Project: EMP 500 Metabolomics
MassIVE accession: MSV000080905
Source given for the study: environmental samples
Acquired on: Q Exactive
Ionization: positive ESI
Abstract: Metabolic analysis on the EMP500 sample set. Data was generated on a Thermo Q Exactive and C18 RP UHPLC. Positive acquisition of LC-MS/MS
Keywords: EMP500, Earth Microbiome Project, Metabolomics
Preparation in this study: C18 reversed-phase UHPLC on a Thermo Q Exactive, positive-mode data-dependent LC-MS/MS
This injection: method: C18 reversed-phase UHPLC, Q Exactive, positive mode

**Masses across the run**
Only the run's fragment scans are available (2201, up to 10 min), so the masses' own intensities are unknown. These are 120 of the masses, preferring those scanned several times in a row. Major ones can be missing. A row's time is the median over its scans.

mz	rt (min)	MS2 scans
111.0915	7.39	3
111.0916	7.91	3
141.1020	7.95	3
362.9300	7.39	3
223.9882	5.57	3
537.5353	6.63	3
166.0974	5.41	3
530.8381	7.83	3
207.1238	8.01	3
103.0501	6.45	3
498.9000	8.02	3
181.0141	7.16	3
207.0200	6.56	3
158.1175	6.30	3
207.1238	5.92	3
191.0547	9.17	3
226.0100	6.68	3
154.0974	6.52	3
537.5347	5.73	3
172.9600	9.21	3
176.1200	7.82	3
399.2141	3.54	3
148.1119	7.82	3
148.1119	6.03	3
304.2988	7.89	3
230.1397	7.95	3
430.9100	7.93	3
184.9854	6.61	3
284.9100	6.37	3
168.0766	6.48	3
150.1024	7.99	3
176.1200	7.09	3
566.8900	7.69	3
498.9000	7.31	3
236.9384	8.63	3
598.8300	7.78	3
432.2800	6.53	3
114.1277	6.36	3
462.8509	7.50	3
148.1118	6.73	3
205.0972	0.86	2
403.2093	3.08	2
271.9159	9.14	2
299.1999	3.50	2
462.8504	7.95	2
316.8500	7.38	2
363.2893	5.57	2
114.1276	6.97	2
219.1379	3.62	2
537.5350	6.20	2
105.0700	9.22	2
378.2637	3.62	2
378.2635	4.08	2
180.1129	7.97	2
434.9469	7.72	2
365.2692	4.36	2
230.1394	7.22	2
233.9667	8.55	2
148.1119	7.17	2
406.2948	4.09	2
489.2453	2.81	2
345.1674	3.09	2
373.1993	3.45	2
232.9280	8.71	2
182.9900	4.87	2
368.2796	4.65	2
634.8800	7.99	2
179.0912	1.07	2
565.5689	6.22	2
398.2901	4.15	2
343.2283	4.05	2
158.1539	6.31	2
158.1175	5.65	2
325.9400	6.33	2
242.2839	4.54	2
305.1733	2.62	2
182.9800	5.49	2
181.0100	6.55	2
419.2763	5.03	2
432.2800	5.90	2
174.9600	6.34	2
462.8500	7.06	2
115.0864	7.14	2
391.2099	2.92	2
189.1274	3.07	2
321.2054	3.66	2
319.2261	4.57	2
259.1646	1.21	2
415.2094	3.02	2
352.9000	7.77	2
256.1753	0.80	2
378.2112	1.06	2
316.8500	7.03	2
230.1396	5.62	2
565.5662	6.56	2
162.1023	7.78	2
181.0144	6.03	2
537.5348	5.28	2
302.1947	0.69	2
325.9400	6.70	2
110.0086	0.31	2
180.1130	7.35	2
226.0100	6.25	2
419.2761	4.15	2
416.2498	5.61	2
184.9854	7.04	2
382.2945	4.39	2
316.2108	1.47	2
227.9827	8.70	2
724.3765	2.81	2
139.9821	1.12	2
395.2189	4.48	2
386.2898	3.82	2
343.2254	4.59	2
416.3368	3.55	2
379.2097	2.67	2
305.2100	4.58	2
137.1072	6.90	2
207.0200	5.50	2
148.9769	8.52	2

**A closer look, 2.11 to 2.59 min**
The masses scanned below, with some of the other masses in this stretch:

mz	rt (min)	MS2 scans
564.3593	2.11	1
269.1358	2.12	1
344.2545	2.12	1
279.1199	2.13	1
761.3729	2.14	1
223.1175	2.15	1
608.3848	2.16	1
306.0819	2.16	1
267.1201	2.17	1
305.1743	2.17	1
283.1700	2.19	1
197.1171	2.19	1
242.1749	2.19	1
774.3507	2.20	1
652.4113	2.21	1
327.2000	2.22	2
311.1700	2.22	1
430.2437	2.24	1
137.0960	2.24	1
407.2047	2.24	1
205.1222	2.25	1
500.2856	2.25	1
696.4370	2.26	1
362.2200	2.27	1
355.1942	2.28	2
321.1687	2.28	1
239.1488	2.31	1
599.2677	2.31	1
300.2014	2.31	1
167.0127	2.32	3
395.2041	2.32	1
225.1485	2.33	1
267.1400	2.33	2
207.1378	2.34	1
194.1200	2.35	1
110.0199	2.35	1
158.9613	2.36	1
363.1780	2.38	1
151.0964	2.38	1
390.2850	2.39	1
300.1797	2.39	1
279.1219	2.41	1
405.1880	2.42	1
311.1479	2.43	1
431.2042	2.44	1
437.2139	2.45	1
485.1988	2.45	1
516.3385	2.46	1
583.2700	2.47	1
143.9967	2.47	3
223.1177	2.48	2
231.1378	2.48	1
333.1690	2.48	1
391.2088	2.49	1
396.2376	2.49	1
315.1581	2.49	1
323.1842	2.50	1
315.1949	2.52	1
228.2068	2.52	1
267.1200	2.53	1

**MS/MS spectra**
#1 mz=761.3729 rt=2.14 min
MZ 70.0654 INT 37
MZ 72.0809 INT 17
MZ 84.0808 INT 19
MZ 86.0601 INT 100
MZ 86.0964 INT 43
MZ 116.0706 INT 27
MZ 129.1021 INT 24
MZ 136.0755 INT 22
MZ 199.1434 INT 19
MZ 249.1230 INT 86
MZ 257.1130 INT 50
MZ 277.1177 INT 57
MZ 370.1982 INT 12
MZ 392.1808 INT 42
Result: Fragments with one fitting formula: 116.0706 C5H10NO2+, 86.0964 C5H12N+, 86.0601 C4H8NO+, 84.0808 C5H10N+, 72.0809 C4H10N+, 70.0654 C4H8N+.

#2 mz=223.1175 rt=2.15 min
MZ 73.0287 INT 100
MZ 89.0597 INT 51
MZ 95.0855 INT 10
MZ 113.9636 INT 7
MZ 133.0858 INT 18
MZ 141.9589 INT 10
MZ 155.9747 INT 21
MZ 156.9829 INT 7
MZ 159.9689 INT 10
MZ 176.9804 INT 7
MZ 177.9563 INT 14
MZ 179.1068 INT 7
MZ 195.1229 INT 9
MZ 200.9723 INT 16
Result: C9H19O6+; most likely C9H18O6 as [M+H]+. No structure assigned.
Peaks:
- 73.0287 C3H5O2+
- 89.0597 C4H9O2+
- 95.0855 C7H11+
- 133.0858 C6H13O3+ (C3H6O3 lost)
- 195.1229 C8H19O5+ (CO lost)
Chance of each structure for C9H18O6 [M+H]+:
- 2-[2-[2-(2-hydroxyethoxy)ethoxy]ethoxy]ethyl formate, O=COCCOCCOCCOCCO (0.61)
- other (0.39)

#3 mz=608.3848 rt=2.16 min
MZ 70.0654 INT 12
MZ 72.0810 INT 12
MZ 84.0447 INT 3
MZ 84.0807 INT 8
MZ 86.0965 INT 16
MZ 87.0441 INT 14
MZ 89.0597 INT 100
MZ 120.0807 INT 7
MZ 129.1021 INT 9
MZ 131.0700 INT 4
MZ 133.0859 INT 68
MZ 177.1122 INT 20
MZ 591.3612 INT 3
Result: Composition C26H58NO14+; not identified further. Likely class: Organooxygen compounds.
Peaks:
- 87.0441 C4H7O2+
- 89.0597 C4H9O2+
- 131.0700 C6H11O3+
- 133.0859 C6H13O3+
- 177.1122 C8H17O4+

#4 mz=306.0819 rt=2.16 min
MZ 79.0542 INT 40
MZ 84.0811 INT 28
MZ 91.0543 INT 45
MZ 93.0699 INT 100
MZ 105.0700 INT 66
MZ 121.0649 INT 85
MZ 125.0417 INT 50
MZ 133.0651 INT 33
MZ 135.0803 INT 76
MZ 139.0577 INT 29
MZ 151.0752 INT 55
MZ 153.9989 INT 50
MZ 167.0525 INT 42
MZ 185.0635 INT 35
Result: Tentative formulas, best first: C12H20NO4S2+ 0.78. The first would be C12H19NO4S2 as [M+H]+. If C12H20NO4S2+: assigned ions: 185.0635 C9H13O2S+, 167.0525 C9H11OS+, 153.9989 C3H8NO2S2+, 151.0752 C9H11O2+, 139.0577 C8H11S+, 135.0803 C9H11O+, 133.0651 C9H9O+, 125.0417 C7H9S+, 121.0649 C8H9O+, 105.0700 C8H9+, 93.0699 C7H9+, 91.0543 C7H7+, 84.0811 C5H10N+, 79.0542 C6H7+.

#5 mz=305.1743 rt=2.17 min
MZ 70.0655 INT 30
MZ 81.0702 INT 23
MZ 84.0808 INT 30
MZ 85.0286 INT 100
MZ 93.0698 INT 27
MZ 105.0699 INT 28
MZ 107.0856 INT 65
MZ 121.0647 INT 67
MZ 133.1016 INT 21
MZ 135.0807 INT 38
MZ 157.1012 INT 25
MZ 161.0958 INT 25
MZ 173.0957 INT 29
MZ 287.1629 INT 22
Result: Fragments with one fitting formula: 157.1012 C12H13+, 135.0807 C9H11O+, 133.1016 C10H13+, 107.0856 C8H11+, 105.0699 C8H9+, 93.0698 C7H9+, 85.0286 C4H5O2+, 84.0808 C5H10N+, 81.0702 C6H9+, 70.0655 C4H8N+.

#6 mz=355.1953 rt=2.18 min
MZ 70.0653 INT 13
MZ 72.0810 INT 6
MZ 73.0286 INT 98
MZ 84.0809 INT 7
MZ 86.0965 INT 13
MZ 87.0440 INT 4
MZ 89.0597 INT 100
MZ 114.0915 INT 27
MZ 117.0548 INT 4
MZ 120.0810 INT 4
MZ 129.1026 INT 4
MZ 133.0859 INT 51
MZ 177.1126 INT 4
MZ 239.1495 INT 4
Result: Fragments with one fitting formula: 133.0859 C6H13O3+, 114.0915 C6H12NO+, 89.0597 C4H9O2+, 86.0965 C5H12N+, 84.0809 C5H10N+, 73.0286 C3H5O2+, 72.0810 C4H10N+, 70.0653 C4H8N+.

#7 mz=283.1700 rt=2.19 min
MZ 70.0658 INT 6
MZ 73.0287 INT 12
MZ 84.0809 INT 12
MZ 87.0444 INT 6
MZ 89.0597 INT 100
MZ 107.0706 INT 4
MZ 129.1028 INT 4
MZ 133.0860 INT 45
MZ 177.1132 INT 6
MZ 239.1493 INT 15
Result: Fragments with one fitting formula: 133.0860 C6H13O3+, 89.0597 C4H9O2+, 87.0444 C4H7O2+, 84.0809 C5H10N+, 73.0287 C3H5O2+, 70.0658 C4H8N+.

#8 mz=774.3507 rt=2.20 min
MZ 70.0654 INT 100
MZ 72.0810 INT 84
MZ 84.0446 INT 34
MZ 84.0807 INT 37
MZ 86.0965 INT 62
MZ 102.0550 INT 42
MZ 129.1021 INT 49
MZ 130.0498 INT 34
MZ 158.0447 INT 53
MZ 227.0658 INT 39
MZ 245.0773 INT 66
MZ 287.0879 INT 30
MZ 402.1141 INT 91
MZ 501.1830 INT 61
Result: Fragments with one fitting formula: 130.0498 C5H8NO3+, 102.0550 C4H8NO2+, 86.0965 C5H12N+, 84.0807 C5H10N+, 84.0446 C4H6NO+, 72.0810 C4H10N+, 70.0654 C4H8N+.

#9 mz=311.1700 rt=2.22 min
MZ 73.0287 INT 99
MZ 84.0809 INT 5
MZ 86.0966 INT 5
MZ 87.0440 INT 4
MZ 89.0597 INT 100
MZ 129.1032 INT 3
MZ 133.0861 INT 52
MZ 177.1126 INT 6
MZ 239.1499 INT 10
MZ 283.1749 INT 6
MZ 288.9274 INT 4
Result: C13H27O8+; most likely C13H26O8 as [M+H]+. No structure assigned.
Peaks:
- 73.0287 C3H5O2+
- 89.0597 C4H9O2+
- 133.0861 C6H13O3+
- 177.1126 C8H17O4+
- 239.1499 C10H23O6+ (C3H4O2 lost)
- 283.1749 C12H27O7+ (CO lost)
Chance of each structure for C13H26O8 [M+H]+:
- O=COCCOCCOCCOCCOCCOCCO (0.58)
- O=C(O)CCOCCOCCOCCOCCOCCO (0.03)
- other (0.39)

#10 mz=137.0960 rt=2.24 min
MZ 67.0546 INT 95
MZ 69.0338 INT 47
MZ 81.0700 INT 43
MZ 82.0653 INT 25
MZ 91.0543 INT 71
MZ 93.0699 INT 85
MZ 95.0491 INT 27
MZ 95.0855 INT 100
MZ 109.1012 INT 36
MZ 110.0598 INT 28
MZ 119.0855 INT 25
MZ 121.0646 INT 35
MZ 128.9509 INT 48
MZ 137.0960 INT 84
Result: Composition C9H13O+; not identified further.
Peaks:
- 67.0546 C5H7+ (C4H6O lost)
- 69.0338 C4H5O+ (C5H8 lost)
- 81.0700 C6H9+ (C3H4O lost)
- 91.0543 C7H7+ (C2H6O lost)
- 93.0699 C7H9+ (C2H4O lost)
- 95.0491 C6H7O+ (C3H6 lost)
- 95.0855 C7H11+ (C2H2O lost)
- 109.1012 C8H13+ (CO lost)
- 119.0855 C9H11+ (H2O lost)
- 121.0646 C8H9O+ (CH4 lost)
- 137.0960 precursor

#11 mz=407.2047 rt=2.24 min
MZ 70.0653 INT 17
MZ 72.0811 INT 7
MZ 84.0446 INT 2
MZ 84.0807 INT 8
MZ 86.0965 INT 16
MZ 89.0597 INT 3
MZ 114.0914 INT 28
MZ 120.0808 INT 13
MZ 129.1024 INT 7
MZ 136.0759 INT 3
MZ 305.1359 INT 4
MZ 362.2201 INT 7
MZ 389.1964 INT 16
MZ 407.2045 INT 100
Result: Tentative formulas, best first: C21H28N4NaO3+ 0.11. Fragments with one fitting formula: 136.0759 C8H10NO+, 129.1024 C6H13N2O+, 120.0808 C8H10N+, 114.0914 C6H12NO+, 89.0597 C4H9O2+, 86.0965 C5H12N+, 84.0807 C5H10N+, 84.0446 C4H6NO+, 72.0811 C4H10N+, 70.0653 C4H8N+.

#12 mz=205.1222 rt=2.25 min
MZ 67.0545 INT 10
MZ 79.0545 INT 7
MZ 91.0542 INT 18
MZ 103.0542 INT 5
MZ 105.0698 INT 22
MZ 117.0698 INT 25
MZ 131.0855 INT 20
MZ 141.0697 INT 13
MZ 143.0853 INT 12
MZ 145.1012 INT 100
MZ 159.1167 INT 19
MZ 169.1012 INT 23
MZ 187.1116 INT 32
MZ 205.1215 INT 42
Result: Composition C13H17O2+; not identified further.
Peaks:
- 67.0545 C5H7+
- 79.0545 C6H7+
- 91.0542 C7H7+
- 103.0542 C8H7+
- 105.0698 C8H9+
- 117.0698 C9H9+ (C4H8O2 lost)
- 131.0855 C10H11+ (C3H6O2 lost)
- 141.0697 C11H9+
- 143.0853 C11H11+ (C2H6O2 lost)
- 145.1012 C11H13+ (C2H4O2 lost)
- 159.1167 C12H15+ (CH2O2 lost)
- 169.1012 C13H13+ (2 H2O lost)
- 187.1116 C13H15O+ (H2O lost)
- 205.1215 precursor

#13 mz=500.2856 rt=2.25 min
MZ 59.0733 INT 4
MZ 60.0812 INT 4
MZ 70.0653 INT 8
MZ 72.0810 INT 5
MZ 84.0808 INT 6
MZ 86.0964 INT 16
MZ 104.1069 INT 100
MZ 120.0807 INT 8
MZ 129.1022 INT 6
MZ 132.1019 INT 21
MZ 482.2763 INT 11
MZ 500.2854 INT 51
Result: C26H38N5O5+; most likely C26H37N5O5 as [M+H]+. No structure assigned. This scan alone may not settle the call.
Peaks:
- 70.0653 C4H8N+
- 72.0810 C4H10N+
- 84.0808 C5H10N+
- 86.0964 C5H12N+
- 104.1069 C5H14NO+
- 120.0807 C8H10N+
- 129.1022 C6H13N2O+
- 132.1019 C6H14NO2+
- 482.2763 C26H36N5O4+ (H2O lost)
- 500.2854 precursor
Chance of each structure for C26H37N5O5 [M+H]+:
- CC(C)C(N)C(=O)NC(C(=O)NC(Cc1c[nH]c2ccccc12)C(=O)N1CCCC1C(=O)O)C(C)C (in silico) (0.11)
- other (0.89)

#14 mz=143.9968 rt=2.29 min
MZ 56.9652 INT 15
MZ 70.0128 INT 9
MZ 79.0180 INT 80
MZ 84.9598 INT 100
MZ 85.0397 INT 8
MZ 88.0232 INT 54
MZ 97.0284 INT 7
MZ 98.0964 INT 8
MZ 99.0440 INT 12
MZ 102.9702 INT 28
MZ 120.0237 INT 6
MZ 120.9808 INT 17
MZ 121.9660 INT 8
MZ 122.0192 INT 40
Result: Fragments with one fitting formula: 97.0284 C5H5O2+, 79.0180 C5H3O+.

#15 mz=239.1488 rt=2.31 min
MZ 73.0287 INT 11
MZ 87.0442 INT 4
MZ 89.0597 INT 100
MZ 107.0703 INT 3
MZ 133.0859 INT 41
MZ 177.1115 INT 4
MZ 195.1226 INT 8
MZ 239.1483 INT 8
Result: [M+H]+ of C10H22O6, probably pentaethylene glycol, OCCOCCOCCOCCOCCO.
Peaks:
- 73.0287 C3H5O2+
- 89.0597 C4H9O2+
- 133.0859 C6H13O3+
- 195.1226 C8H19O5+ (C2H4O lost)
- 239.1483 precursor
Chance of each structure for C10H22O6 [M+H]+:
- pentaethylene glycol, OCCOCCOCCOCCOCCO (0.88)
- other (0.12)

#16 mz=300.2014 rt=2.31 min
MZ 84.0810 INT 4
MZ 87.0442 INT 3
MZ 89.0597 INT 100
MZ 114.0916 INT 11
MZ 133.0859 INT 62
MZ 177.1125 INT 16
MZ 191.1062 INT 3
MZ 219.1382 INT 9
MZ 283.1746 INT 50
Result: [M+NH4]+ of C12H26O7: Hexaethylene glycol, OCCOCCOCCOCCOCCOCCO. Likely class: Organooxygen compounds.
Peaks:
- 89.0597 C4H9O2+
- 133.0859 C6H13O3+
- 283.1746 C12H27O7+ (NH3 lost)
Chance of each structure for C12H26O7 [M+NH4]+:
- Hexaethylene glycol, OCCOCCOCCOCCOCCOCCO (0.92)
- other (0.08)

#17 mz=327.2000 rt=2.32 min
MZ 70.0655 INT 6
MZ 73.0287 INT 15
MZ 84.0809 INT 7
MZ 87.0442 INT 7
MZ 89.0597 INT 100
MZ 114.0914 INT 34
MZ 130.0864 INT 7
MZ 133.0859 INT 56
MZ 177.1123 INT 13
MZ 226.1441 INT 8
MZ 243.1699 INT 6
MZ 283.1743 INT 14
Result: [M+H]+ of C14H30O8, probably heptaethylene glycol, OCCOCCOCCOCCOCCOCCOCCO.
Peaks:
- 73.0287 C3H5O2+
- 87.0442 C4H7O2+
- 89.0597 C4H9O2+
- 133.0859 C6H13O3+
- 177.1123 C8H17O4+
- 283.1743 C12H27O7+ (C2H4O lost)
Chance of each structure for C14H30O8 [M+H]+:
- heptaethylene glycol, OCCOCCOCCOCCOCCOCCOCCO (0.72)
- other (0.28)

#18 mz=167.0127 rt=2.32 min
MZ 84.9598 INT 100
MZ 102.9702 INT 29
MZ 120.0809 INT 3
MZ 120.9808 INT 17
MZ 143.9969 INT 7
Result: Reads as inorganic or metal-containing ion.

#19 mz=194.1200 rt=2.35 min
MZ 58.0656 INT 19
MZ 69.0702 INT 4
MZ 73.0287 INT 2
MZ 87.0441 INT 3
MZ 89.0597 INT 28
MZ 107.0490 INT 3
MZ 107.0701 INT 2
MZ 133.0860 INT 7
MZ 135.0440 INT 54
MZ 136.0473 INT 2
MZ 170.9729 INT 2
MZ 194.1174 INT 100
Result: C11H16NO2+; most likely C11H15NO2 as [M+H]+. No structure assigned.
Peaks:
- 58.0656 C3H8N+
- 69.0702 C5H9+
- 87.0441 C4H7O2+
- 107.0490 C7H7O+ (C4H9NO lost)
- 135.0440 C8H7O2+ (C3H9N lost)
- 194.1174 precursor
Chance of each structure for C11H15NO2 [M+H]+:
- Butyl 4-aminobenzoate, CCCCOC(=O)c1ccc(N)cc1 (0.20)
- pentyl pyridine-4-carboxylate, CCCCCOC(=O)c1ccncc1 (0.04)
- other (0.76)

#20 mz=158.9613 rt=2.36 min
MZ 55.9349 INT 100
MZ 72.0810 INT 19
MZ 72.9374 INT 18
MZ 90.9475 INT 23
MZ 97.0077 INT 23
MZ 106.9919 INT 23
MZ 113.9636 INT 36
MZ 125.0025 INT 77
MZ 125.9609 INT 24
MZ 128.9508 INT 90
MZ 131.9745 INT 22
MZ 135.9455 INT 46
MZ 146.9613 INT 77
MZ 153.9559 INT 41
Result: Reads as salt cluster ion.

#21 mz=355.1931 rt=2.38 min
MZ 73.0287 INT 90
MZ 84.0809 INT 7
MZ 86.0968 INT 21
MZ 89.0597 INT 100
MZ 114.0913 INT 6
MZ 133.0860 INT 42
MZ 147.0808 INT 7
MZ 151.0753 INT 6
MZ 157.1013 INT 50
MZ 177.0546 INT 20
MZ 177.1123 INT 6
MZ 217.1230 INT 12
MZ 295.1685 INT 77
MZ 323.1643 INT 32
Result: Fragments with one fitting formula: 157.1013 C12H13+, 133.0860 C6H13O3+, 114.0913 C6H12NO+, 89.0597 C4H9O2+, 86.0968 C5H12N+, 84.0809 C5H10N+, 73.0287 C3H5O2+.

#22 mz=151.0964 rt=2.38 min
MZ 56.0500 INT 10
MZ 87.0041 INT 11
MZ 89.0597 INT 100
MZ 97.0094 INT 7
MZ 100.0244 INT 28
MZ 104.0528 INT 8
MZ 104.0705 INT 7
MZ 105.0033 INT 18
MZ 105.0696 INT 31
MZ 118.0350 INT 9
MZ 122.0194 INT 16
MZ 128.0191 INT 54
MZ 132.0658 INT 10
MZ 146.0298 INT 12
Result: C6H15O4+; most likely C6H14O4 as [M+H]+. No structure assigned. Some main peaks are unassigned, so the spectrum may be mixed.

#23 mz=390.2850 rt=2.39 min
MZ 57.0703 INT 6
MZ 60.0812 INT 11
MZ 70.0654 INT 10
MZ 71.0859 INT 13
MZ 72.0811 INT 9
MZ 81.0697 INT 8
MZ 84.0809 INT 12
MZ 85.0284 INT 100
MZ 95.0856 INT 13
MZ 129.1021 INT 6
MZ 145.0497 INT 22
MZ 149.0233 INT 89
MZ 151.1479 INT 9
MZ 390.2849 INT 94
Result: CAR 13:0;O2, C20H39NO6, [M+H]+; acylcarnitine by its class-specific fragments.
Peaks:
- 57.0703 C4H9+
- 60.0812 C3H10N+
- 70.0654 C4H8N+
- 71.0859 C5H11+
- 72.0811 C4H10N+
- 81.0697 C6H9+
- 84.0809 C5H10N+
- 85.0284 C4H5O2+
- 95.0856 C7H11+
- 145.0497 C6H9O4+
- 149.0233 C8H5O3+
- 151.1479 C11H19+
- 390.2849 precursor

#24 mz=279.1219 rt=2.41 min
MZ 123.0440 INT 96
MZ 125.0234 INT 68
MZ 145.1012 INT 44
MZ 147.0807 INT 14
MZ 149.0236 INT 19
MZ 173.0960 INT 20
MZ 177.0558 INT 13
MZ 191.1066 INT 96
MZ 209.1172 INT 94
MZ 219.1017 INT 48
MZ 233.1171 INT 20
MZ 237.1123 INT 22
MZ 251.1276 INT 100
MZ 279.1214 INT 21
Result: Composition C15H19O5+; not identified further.
Peaks:
- 123.0440 C7H7O2+
- 125.0234 C6H5O3+
- 145.1012 C11H13+
- 147.0807 C10H11O+
- 149.0236 C8H5O3+
- 173.0960 C12H13O+
- 191.1066 C12H15O2+ (C3H4O3 lost)
- 209.1172 C12H17O3+ (C3H2O2 lost)
- 219.1017 C13H15O3+ (C2H4O2 lost)
- 233.1171 C14H17O3+ (CH2O2 lost)
- 237.1123 C13H17O4+ (C2H2O lost)
- 251.1276 C14H19O4+ (CO lost)
- 279.1214 precursor

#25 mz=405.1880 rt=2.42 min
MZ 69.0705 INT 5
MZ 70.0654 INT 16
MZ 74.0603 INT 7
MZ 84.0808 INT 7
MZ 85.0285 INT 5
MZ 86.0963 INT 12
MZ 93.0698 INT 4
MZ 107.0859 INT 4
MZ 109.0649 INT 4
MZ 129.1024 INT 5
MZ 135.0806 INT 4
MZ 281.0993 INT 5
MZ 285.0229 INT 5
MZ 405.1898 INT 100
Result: Tentative formulas, best first: C17H29N2O9+ 0.10. Fragments with one fitting formula: 135.0806 C9H11O+, 129.1024 C6H13N2O+, 109.0649 C7H9O+, 107.0859 C8H11+, 93.0698 C7H9+, 86.0963 C5H12N+, 85.0285 C4H5O2+, 84.0808 C5H10N+, 74.0603 C3H8NO+, 70.0654 C4H8N+, 69.0705 C5H9+.

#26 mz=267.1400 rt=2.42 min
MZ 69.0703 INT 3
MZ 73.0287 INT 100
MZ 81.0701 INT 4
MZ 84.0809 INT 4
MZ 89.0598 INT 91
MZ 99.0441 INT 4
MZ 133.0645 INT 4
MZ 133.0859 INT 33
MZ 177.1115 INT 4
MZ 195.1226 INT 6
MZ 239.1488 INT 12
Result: Fragments with one fitting formula: 89.0598 C4H9O2+, 73.0287 C3H5O2+.

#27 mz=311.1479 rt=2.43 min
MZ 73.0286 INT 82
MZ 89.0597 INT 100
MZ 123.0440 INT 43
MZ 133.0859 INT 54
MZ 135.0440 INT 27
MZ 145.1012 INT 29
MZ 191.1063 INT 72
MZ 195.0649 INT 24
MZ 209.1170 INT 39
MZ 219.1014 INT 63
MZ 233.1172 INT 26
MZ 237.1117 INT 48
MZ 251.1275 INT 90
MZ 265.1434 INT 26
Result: C16H23O6+; most likely C16H22O6 as [M+H]+. No structure assigned.
Peaks:
- 73.0286 C3H5O2+
- 89.0597 C4H9O2+
- 123.0440 C7H7O2+
- 133.0859 C6H13O3+
- 135.0440 C8H7O2+
- 145.1012 C11H13+
- 191.1063 C12H15O2+
- 195.0649 C10H11O4+
- 209.1170 C12H17O3+
- 219.1014 C13H15O3+ (C3H8O3 lost)
- 233.1172 C14H17O3+ (C2H6O3 lost)
- 237.1117 C13H17O4+ (C3H6O2 lost)
- 251.1275 C14H19O4+ (C2H4O2 lost)
- 265.1434 C15H21O4+ (CH2O2 lost)

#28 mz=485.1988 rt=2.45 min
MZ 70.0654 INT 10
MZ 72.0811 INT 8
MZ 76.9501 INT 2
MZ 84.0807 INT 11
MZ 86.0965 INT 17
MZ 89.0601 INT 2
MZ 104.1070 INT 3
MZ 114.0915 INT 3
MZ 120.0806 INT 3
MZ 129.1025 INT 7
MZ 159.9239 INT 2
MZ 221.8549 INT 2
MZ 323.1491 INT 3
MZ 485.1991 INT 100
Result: Tentative formulas, best first: C18H33N2O13+ 0.17. Fragments with one fitting formula: 129.1025 C6H13N2O+, 120.0806 C8H10N+, 114.0915 C6H12NO+, 104.1070 C5H14NO+, 89.0601 C4H9O2+, 86.0965 C5H12N+, 84.0807 C5H10N+, 72.0811 C4H10N+, 70.0654 C4H8N+.

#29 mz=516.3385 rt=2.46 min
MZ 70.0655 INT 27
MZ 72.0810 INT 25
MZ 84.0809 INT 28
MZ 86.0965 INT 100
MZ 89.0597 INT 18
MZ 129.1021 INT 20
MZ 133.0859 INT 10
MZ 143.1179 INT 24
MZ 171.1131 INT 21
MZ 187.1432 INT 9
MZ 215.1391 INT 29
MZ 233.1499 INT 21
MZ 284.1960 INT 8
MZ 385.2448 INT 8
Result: C24H46N5O7+; most likely C24H45N5O7 as [M+H]+. No structure assigned.
Peaks:
- 70.0655 C4H8N+
- 72.0810 C4H10N+
- 84.0809 C5H10N+
- 86.0965 C5H12N+
- 129.1021 C6H13N2O+
- 143.1179 C7H15N2O+
- 171.1131 C8H15N2O2+
- 187.1432 C9H19N2O2+
- 215.1391 C10H19N2O3+
- 233.1499 C10H21N2O4+
- 284.1960 C14H26N3O3+
- 385.2448 C18H33N4O5+

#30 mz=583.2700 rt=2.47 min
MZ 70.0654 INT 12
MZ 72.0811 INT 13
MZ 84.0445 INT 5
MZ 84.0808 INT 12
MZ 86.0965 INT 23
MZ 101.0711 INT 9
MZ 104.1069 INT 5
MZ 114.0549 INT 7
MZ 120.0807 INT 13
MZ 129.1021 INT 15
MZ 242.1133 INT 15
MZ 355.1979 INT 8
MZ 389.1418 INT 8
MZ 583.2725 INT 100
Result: Fragments with one fitting formula: 129.1021 C6H13N2O+, 120.0807 C8H10N+, 114.0549 C5H8NO2+, 104.1069 C5H14NO+, 101.0711 C4H9N2O+, 86.0965 C5H12N+, 84.0808 C5H10N+, 84.0445 C4H6NO+, 72.0811 C4H10N+, 70.0654 C4H8N+.

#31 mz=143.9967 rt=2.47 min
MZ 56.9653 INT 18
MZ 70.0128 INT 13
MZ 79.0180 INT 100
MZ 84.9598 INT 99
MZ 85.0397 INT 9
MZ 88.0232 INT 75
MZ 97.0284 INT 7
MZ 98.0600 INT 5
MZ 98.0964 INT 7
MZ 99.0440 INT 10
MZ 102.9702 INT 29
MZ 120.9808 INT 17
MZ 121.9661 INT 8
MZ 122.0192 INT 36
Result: Fragments with one fitting formula: 97.0284 C5H5O2+, 79.0180 C5H3O+.

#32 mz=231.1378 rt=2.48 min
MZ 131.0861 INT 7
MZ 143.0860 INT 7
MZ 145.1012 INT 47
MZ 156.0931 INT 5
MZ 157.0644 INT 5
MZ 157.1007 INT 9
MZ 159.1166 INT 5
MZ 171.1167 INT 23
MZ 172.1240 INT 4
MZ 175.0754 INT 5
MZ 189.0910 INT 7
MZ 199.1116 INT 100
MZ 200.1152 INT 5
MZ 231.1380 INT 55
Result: Composition C15H19O2+; not identified further.
Peaks:
- 131.0861 C10H11+
- 143.0860 C11H11+ (C4H8O2 lost)
- 145.1012 C11H13+ (C4H6O2 lost)
- 157.0644 C11H9O+ (C4H10O lost)
- 157.1007 C12H13+ (C3H6O2 lost)
- 159.1166 C12H15+ (C3H4O2 lost)
- 171.1167 C13H15+ (C2H4O2 lost)
- 175.0754 C11H11O2+ (C4H8 lost)
- 189.0910 C12H13O2+ (C3H6 lost)
- 199.1116 C14H15O+ (CH4O lost)
- 231.1380 precursor

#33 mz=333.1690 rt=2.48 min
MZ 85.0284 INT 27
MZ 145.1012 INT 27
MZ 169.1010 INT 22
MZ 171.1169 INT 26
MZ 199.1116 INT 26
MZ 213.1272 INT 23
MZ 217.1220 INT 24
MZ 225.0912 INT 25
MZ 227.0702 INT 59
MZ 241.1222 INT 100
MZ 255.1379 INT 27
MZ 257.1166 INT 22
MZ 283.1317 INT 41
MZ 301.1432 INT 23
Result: Composition C19H25O5+; not identified further.
Peaks:
- 85.0284 C4H5O2+
- 145.1012 C11H13+
- 169.1010 C13H13+
- 171.1169 C13H15+
- 199.1116 C14H15O+
- 213.1272 C15H17O+
- 217.1220 C14H17O2+
- 241.1222 C16H17O2+ (C3H8O3 lost)
- 255.1379 C17H19O2+ (C2H6O3 lost)
- 257.1166 C16H17O3+ (C3H8O2 lost)
- 283.1317 C18H19O3+
- 301.1432 C18H21O4+ (CH4O lost)

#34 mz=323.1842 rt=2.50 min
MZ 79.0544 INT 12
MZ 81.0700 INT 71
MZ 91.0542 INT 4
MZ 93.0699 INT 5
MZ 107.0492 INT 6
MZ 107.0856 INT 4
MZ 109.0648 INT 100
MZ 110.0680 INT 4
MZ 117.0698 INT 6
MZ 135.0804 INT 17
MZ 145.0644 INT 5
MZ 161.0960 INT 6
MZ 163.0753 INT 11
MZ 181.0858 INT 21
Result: Composition C18H27O5+; not identified further.
Peaks:
- 79.0544 C6H7+
- 81.0700 C6H9+
- 91.0542 C7H7+
- 93.0699 C7H9+
- 107.0492 C7H7O+
- 109.0648 C7H9O+
- 117.0698 C9H9+
- 135.0804 C9H11O+
- 145.0644 C10H9O+
- 161.0960 C11H13O+
- 163.0753 C10H11O2+
- 181.0858 C10H13O3+

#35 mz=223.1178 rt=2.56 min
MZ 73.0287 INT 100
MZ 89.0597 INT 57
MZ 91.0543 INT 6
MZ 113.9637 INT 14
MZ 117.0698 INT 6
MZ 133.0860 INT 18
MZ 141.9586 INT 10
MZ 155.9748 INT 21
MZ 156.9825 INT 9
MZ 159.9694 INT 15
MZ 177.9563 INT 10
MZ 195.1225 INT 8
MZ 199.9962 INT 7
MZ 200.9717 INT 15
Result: C9H19O6+; most likely C9H18O6 as [M+H]+. No structure assigned.
Peaks:
- 73.0287 C3H5O2+
- 89.0597 C4H9O2+
- 91.0543 C7H7+
- 133.0860 C6H13O3+ (C3H6O3 lost)
- 195.1225 C8H19O5+ (CO lost)
Chance of each structure for C9H18O6 [M+H]+:
- 2-[2-[2-(2-hydroxyethoxy)ethoxy]ethoxy]ethyl formate, O=COCCOCCOCCOCCO (0.62)
- other (0.38)

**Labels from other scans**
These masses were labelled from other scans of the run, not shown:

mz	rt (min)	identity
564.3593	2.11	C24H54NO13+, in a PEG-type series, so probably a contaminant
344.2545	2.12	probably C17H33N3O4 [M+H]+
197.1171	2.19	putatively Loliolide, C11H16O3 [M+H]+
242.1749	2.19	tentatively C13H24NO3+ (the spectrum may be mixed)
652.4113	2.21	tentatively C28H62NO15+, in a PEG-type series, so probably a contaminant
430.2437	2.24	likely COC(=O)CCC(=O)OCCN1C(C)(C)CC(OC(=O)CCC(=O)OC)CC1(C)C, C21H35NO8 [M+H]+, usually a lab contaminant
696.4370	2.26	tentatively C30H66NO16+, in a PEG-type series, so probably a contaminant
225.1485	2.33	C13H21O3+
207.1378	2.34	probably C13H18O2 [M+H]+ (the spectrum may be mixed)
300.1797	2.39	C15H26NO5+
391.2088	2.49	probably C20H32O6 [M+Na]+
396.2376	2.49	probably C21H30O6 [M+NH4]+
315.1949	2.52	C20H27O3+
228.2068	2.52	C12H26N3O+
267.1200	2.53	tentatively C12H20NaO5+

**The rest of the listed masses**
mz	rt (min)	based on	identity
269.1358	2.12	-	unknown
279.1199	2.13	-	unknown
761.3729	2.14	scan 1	unknown
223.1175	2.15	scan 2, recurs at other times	probably C9H18O6 [M+H]+ (perhaps background, or a peak's tail)
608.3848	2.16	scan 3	C26H58NO14+, in a PEG-type series, so probably a contaminant
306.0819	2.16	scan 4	unknown
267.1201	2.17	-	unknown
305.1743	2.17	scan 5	unknown
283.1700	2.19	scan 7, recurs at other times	unknown (perhaps background, or a peak's tail)
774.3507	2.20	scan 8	unknown
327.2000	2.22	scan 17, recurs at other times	likely heptaethylene glycol, C14H30O8 [M+H]+, usually a lab contaminant (perhaps background, or a peak's tail)
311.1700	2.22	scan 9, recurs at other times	probably C13H26O8 [M+H]+ (perhaps background, or a peak's tail)
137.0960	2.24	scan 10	C9H13O+
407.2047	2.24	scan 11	unknown
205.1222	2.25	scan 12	C13H17O2+
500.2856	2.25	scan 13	probably C26H37N5O5 [M+H]+
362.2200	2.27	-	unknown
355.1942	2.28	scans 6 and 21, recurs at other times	unknown (perhaps background, or a peak's tail)
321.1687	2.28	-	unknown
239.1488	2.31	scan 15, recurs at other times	likely pentaethylene glycol, C10H22O6 [M+H]+, usually a lab contaminant (perhaps background, or a peak's tail)
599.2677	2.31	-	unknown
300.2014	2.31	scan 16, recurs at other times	Hexaethylene glycol, C12H26O7 [M+NH4]+, usually a lab contaminant (perhaps background, or a peak's tail)
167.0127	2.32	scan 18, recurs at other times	probably an inorganic or metal-containing ion (perhaps background, or a peak's tail)
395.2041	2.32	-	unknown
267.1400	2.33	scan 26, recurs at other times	unknown (perhaps background, or a peak's tail)
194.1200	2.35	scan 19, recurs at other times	probably C11H15NO2 [M+H]+ (perhaps background, or a peak's tail)
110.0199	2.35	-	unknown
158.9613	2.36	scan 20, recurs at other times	probably a salt cluster ion (perhaps background, or a peak's tail)
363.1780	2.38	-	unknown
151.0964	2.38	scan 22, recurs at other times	probably C6H14O4 [M+H]+ (the spectrum may be mixed) (perhaps background, or a peak's tail)
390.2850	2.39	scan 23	CAR 13:0;O2, C20H39NO6 [M+H]+
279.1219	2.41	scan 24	C15H19O5+
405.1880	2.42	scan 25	unknown
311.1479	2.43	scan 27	probably C16H22O6 [M+H]+
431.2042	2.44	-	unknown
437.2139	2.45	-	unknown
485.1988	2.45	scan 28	unknown
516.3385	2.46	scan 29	probably C24H45N5O7 [M+H]+
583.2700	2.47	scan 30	unknown
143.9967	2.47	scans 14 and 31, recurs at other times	unknown (perhaps background, or a peak's tail)
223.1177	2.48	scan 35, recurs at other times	probably C9H18O6 [M+H]+ (perhaps background, or a peak's tail)
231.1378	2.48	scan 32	C15H19O2+
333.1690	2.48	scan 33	C19H25O5+
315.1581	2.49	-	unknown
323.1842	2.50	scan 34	C18H27O5+